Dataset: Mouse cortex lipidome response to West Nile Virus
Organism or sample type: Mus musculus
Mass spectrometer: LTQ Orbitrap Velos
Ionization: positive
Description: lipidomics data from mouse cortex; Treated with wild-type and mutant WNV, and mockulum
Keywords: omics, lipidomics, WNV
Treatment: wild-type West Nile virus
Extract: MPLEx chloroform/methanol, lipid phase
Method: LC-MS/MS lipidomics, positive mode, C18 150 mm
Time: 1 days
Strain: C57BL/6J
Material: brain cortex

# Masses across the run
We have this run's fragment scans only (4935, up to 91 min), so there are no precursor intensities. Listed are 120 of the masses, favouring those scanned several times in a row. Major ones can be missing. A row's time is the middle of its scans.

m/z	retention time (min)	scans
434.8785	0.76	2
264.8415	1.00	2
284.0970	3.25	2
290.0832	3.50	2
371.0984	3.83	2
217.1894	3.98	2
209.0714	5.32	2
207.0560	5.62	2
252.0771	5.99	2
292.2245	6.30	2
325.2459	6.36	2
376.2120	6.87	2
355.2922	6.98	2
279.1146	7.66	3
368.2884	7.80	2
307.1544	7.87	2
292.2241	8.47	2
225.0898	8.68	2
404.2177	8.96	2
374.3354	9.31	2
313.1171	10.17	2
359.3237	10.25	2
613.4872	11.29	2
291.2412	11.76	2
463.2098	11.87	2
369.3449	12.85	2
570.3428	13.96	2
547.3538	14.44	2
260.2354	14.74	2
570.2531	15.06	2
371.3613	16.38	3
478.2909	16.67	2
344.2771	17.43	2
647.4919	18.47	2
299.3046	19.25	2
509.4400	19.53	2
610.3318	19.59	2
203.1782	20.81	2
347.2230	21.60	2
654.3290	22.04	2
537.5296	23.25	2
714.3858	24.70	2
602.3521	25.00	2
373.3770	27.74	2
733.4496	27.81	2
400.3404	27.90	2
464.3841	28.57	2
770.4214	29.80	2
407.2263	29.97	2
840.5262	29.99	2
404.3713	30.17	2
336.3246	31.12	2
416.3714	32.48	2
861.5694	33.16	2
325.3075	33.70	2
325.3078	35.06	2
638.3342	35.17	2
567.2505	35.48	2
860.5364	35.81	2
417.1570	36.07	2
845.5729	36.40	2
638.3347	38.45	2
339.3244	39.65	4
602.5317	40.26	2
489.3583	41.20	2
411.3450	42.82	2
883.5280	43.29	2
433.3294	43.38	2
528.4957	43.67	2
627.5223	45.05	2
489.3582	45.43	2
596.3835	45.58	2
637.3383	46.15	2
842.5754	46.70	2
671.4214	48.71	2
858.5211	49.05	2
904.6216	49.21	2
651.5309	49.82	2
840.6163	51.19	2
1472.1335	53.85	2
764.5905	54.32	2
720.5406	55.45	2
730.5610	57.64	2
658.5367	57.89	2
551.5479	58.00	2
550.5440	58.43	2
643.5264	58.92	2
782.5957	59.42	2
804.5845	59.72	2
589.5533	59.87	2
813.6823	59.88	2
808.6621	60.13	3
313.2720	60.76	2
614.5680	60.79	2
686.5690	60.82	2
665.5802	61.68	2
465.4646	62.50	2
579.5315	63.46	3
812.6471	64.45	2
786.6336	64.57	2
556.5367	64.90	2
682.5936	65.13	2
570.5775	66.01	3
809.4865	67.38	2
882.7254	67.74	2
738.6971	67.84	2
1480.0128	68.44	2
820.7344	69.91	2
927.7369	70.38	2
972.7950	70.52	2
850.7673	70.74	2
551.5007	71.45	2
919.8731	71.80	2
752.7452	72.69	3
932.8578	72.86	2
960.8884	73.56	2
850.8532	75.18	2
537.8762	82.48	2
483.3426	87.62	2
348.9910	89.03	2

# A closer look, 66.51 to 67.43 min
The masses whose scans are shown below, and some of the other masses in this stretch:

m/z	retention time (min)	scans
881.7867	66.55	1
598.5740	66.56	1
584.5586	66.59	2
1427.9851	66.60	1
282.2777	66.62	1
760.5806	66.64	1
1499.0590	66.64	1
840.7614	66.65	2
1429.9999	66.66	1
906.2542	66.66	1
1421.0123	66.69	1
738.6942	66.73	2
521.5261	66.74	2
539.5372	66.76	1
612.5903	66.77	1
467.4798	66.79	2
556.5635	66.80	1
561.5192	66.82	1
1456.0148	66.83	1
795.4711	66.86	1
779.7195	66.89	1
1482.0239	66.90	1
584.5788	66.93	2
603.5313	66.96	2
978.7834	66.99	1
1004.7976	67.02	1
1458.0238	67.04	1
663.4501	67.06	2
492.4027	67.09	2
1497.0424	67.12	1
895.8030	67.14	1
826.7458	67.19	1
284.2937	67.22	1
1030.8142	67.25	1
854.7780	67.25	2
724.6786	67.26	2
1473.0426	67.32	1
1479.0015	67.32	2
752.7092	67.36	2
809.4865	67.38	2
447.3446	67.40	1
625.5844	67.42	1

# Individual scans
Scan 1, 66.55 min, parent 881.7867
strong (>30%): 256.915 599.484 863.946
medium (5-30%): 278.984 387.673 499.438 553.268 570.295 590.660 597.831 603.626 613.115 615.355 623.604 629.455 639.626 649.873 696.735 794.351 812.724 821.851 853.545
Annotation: Ion formula probably C53H105N2O7+. Another ion of the same compound would help confirm this.

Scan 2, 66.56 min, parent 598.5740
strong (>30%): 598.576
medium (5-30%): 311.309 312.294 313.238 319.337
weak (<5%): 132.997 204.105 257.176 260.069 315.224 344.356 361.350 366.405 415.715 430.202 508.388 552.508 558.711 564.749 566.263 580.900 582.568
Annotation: Ion formula probably C37H76NO4+.

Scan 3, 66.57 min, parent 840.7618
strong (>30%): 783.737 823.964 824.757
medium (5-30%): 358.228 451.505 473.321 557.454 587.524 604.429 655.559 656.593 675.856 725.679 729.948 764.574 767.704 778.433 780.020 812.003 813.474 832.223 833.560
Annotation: Ion formula probably C51H102NO7+. This scan alone may not settle the call. Much of the strong signal is not assigned to this ion.

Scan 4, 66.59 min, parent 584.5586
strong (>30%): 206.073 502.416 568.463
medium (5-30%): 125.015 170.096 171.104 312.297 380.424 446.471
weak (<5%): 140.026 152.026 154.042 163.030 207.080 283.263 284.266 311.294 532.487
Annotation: Ion formula probably C36H74NO4+. Much of the strong signal is not assigned to this ion.

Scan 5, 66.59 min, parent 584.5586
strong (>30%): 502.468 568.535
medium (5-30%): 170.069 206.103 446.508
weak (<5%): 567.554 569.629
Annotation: Ion formula probably C36H74NO4+. This scan alone may not settle the call.

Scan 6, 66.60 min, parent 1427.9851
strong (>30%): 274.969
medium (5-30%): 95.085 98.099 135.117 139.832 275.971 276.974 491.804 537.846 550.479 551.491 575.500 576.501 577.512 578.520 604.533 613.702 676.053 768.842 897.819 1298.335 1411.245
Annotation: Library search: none. Formula: undetermined. Fragments with one fitting formula: 135.117 C10H15+, 95.085 C7H11+.

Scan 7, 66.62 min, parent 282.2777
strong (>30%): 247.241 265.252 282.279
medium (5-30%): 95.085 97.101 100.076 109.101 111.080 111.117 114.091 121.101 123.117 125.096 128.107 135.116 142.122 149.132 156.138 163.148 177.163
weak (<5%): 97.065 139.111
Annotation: A weak lead: FA 18:1 amide, C18H35NO, [M+H]+.
Annotated peaks: 95.085 C7H11+ | 97.065 C6H9O+ | 97.101 C7H13+ | 100.076 C5H10NO+ | 109.101 C8H13+ | 111.080 C7H11O+ | 111.117 C8H15+ | 114.091 C6H12NO+ | 121.101 C9H13+ | 123.117 C9H15+ | 125.096 C8H13O+ | 128.107 C7H14NO+ | 135.116 C10H15+ | 139.111 C9H15O+ | 142.122 C8H16NO+ | 149.132 C11H17+ | 156.138 C9H18NO+ | 247.241 C18H31+ | 265.252 C18H33O+ | 282.279 C18H36NO+ (precursor)

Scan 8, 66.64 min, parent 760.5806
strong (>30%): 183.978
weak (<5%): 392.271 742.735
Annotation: Probably PC 34:1, C42H82NO8P, as [M+H]+.

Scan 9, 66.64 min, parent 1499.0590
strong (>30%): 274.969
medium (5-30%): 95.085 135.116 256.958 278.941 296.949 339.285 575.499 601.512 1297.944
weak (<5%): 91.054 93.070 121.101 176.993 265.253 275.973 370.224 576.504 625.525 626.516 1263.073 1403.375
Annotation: Ion formula probably C83H154NO17P2+. This scan alone may not settle the call.
Annotated peaks: 95.085 C7H11+ | 121.101 C9H13+ | 135.116 C10H15+ | 265.253 C18H33O+

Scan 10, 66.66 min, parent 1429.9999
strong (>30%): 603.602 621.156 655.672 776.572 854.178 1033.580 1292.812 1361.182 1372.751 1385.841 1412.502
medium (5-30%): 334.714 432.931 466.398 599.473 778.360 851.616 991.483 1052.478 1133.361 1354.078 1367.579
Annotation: Ion formula probably C79H147O17P2+. Another ion of the same compound would help confirm this. Much of the strong signal is not assigned to this ion.

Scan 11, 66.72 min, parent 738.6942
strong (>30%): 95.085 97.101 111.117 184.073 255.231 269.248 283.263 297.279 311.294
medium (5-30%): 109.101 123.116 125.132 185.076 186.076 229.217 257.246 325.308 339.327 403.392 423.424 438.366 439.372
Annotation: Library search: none. Tentative formulas, best first: C46H92NO5+ 0.76. The first would be C46H88O5 as [M+NH4]+. Under C46H92NO5+: peaks explained: 403.392 C28H51O+, 325.308 C21H41O2+, 311.294 C20H39O2+, 297.279 C19H37O2+, 283.263 C18H35O2+, 269.248 C17H33O2+, 255.231 C16H31O2+, 229.217 C14H29O2+, 125.132 C9H17+, 123.116 C9H15+, 111.117 C8H15+, 109.101 C8H13+, 97.101 C7H13+, 95.085 C7H11+.

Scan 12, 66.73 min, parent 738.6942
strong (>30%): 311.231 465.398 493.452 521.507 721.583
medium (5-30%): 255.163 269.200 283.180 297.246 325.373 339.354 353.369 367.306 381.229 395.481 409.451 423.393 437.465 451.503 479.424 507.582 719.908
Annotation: The ion is C46H92NO5+. This scan alone may not settle the call. Much of the strong signal is not assigned to this ion.

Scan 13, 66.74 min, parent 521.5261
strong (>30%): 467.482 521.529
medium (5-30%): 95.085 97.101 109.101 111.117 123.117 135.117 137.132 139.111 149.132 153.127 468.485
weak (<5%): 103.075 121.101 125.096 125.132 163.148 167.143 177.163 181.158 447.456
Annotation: Reads as inorganic or metal-containing ion. This scan alone may not settle the call.

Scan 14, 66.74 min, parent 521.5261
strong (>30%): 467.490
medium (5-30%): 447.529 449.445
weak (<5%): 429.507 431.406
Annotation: Reads as inorganic or metal-containing ion. This scan alone may not settle the call.

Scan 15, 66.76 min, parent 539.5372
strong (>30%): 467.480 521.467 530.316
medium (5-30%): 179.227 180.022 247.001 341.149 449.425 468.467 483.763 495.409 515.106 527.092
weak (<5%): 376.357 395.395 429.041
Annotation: The ion is C35H71O3+. Another ion of the same compound would help confirm this.

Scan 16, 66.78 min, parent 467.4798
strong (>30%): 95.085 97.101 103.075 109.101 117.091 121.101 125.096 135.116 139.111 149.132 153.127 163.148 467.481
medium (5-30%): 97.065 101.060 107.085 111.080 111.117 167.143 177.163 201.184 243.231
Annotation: Ion formula probably C31H63O2+. Likely class: Fatty Acyls.
Annotated peaks: 95.085 C7H11+ | 97.065 C6H9O+ | 97.101 C7H13+ | 101.060 C5H9O2+ | 103.075 C5H11O2+ | 107.085 C8H11+ | 109.101 C8H13+ | 111.080 C7H11O+ | 111.117 C8H15+ | 117.091 C6H13O2+ | 121.101 C9H13+ | 125.096 C8H13O+ | 135.116 C10H15+ | 139.111 C9H15O+ | 149.132 C11H17+ | 153.127 C10H17O+ | 163.148 C12H19+ | 167.143 C11H19O+ | 177.163 C13H21+ | 201.184 C12H25O2+ | 243.231 C15H31O2+ | 467.481 C31H63O2+ (precursor)

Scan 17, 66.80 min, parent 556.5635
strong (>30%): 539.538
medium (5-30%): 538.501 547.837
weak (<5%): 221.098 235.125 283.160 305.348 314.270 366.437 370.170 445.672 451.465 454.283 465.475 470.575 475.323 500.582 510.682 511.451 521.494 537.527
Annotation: The ion is C35H74NO3+.
Annotated peaks: 539.538 C35H71O3+

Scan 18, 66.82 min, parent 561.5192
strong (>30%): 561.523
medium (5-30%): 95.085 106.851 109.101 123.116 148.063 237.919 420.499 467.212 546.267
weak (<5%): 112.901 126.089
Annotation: The ion is C35H70NaO3+. Another ion of the same compound would help confirm this.
Annotated peaks: 95.085 C7H11+ | 109.101 C8H13+ | 123.116 C9H15+ | 561.523 C35H70NaO3+ (precursor)

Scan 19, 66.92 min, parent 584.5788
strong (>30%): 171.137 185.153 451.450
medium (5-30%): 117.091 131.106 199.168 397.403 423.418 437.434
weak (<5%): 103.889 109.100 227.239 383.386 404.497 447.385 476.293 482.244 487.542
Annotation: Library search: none. Formula: undetermined. Fragments with one fitting formula: 131.106 C7H15O2+, 117.091 C6H13O2+.

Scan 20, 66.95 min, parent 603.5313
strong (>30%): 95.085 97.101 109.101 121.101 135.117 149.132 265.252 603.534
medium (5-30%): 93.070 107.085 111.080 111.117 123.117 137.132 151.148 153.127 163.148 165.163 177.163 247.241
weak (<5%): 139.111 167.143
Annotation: C39H71O4+; most likely C39H72O5 as [M+H-H2O]+. No structure assigned. Likely class: Glycerolipids.
Annotated peaks: 93.070 C7H9+ | 95.085 C7H11+ | 97.101 C7H13+ | 107.085 C8H11+ | 109.101 C8H13+ | 111.080 C7H11O+ | 111.117 C8H15+ | 121.101 C9H13+ | 123.117 C9H15+ | 135.117 C10H15+ | 137.132 C10H17+ | 139.111 C9H15O+ | 149.132 C11H17+ | 151.148 C11H19+ | 153.127 C10H17O+ | 163.148 C12H19+ | 165.163 C12H21+ | 167.143 C11H19O+ | 177.163 C13H21+ | 247.241 C18H31+ | 265.252 C18H33O+ | 603.534 C39H71O4+ (precursor)

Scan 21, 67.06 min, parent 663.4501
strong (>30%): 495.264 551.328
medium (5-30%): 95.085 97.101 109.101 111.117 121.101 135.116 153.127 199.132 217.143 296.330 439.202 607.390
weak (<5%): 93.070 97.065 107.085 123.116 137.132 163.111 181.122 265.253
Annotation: [M+H]+ of C42H63O4P; best candidate, uncertain: Tris(2,4-di-tert-butylphenyl)phosphate, CC(C)(C)c1ccc(OP(=O)(Oc2ccc(C(C)(C)C)cc2C(C)(C)C)Oc2ccc(C(C)(C)C)cc2C(C)(C)C)c(C(C)(C)C)c1.
Annotated peaks: 95.085 C7H11+ | 97.101 C7H13+ | 109.101 C8H13+ | 111.117 C8H15+ | 121.101 C9H13+ | 123.116 C9H15+ | 135.116 C10H15+ | 153.127 C10H17O+ | 439.202 C26H32O4P+ | 495.264 C30H40O4P+ | 551.328 C34H48O4P+ | 607.390 C38H56O4P+
Possible structures for C42H63O4P [M+H]+ (probability): 0.55 Tris(2,4-di-tert-butylphenyl)phosphate, CC(C)(C)c1ccc(OP(=O)(Oc2ccc(C(C)(C)C)cc2C(C)(C)C)Oc2ccc(C(C)(C)C)cc2C(C)(C)C)c(C(C)(C)C)c1 | 0.11 tris(3,5-ditert-butylphenyl) phosphate, CC(C)(C)c1cc(OP(=O)(Oc2cc(C(C)(C)C)cc(C(C)(C)C)c2)Oc2cc(C(C)(C)C)cc(C(C)(C)C)c2)cc(C(C)(C)C)c1 | 0.06 tris(3,4-ditert-butylphenyl) phosphate, CC(C)(C)c1ccc(OP(=O)(Oc2ccc(C(C)(C)C)c(C(C)(C)C)c2)Oc2ccc(C(C)(C)C)c(C(C)(C)C)c2)cc1C(C)(C)C | 0.06 tris(2,5-ditert-butylphenyl) phosphate, CC(C)(C)c1ccc(C(C)(C)C)c(OP(=O)(Oc2cc(C(C)(C)C)ccc2C(C)(C)C)Oc2cc(C(C)(C)C)ccc2C(C)(C)C)c1 | 0.04 tris(2,3-ditert-butylphenyl) phosphate, CC(C)(C)c1cccc(OP(=O)(Oc2cccc(C(C)(C)C)c2C(C)(C)C)Oc2cccc(C(C)(C)C)c2C(C)(C)C)c1C(C)(C)C | 0.18 none of these

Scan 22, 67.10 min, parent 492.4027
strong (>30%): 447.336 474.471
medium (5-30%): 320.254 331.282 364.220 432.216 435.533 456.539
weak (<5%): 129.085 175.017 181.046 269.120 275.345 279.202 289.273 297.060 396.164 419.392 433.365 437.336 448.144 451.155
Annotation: Ion formula probably C30H54NO4+. This scan alone may not settle the call.

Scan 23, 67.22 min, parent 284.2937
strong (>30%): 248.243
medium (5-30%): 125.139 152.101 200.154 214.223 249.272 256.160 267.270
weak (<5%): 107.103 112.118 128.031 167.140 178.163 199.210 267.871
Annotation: The ion is C18H38NO+.

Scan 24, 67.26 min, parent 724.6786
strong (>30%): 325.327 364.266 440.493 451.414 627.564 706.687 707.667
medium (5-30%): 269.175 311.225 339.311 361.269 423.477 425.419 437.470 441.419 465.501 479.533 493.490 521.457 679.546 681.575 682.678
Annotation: Ion formula probably C45H90NO5+.

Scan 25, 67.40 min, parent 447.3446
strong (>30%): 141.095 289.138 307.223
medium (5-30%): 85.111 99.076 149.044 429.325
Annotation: Ion formula probably C28H47O4+. This scan alone may not settle the call. Much of the strong signal is not assigned to this ion.

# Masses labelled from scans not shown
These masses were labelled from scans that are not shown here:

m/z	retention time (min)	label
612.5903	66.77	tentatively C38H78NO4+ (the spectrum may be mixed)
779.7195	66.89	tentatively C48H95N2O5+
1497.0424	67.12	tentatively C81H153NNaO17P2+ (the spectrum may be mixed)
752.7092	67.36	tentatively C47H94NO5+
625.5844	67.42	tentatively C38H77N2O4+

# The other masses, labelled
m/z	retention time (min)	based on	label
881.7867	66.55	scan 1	tentatively C53H105N2O7+
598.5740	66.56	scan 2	tentatively C37H76NO4+
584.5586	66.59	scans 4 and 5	tentatively C36H74NO4+ (the spectrum may be mixed)
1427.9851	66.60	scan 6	no label
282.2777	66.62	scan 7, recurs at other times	tentatively FA 18:1 amide, C18H35NO [M+H]+, usually a lab contaminant (perhaps background, or a peak's tail)
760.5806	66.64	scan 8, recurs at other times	likely PC 34:1, C42H82NO8P [M+H]+ (perhaps background, or a peak's tail)
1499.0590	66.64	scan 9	tentatively C83H154NO17P2+
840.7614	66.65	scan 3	tentatively C51H102NO7+ (the spectrum may be mixed)
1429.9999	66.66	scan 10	tentatively C79H147O17P2+ (the spectrum may be mixed)
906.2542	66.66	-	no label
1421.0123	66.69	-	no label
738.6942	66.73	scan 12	probably C46H92NO5+ (the spectrum may be mixed)
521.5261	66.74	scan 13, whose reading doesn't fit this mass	no label
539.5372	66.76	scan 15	probably C35H71O3+
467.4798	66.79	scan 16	tentatively C31H63O2+
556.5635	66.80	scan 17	C35H74NO3+
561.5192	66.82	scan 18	probably C35H70NaO3+
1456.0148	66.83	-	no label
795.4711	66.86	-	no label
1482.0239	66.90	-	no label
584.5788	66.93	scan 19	no label
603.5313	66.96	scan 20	probably C39H72O5 [M+H-H2O]+
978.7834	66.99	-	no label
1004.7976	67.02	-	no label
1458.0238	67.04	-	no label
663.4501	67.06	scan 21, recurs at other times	tentatively Tris(2,4-di-tert-butylphenyl)phosphate, C42H63O4P [M+H]+, usually a lab contaminant (perhaps background, or a peak's tail)
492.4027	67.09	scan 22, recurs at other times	tentatively C30H54NO4+ (perhaps background, or a peak's tail)
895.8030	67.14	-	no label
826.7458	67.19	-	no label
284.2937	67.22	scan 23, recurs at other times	probably C18H38NO+ (perhaps background, or a peak's tail)
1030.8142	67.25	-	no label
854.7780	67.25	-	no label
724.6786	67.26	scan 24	tentatively C45H90NO5+
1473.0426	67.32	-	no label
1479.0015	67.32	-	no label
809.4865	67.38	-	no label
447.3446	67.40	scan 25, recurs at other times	tentatively C28H47O4+ (the spectrum may be mixed) (perhaps background, or a peak's tail)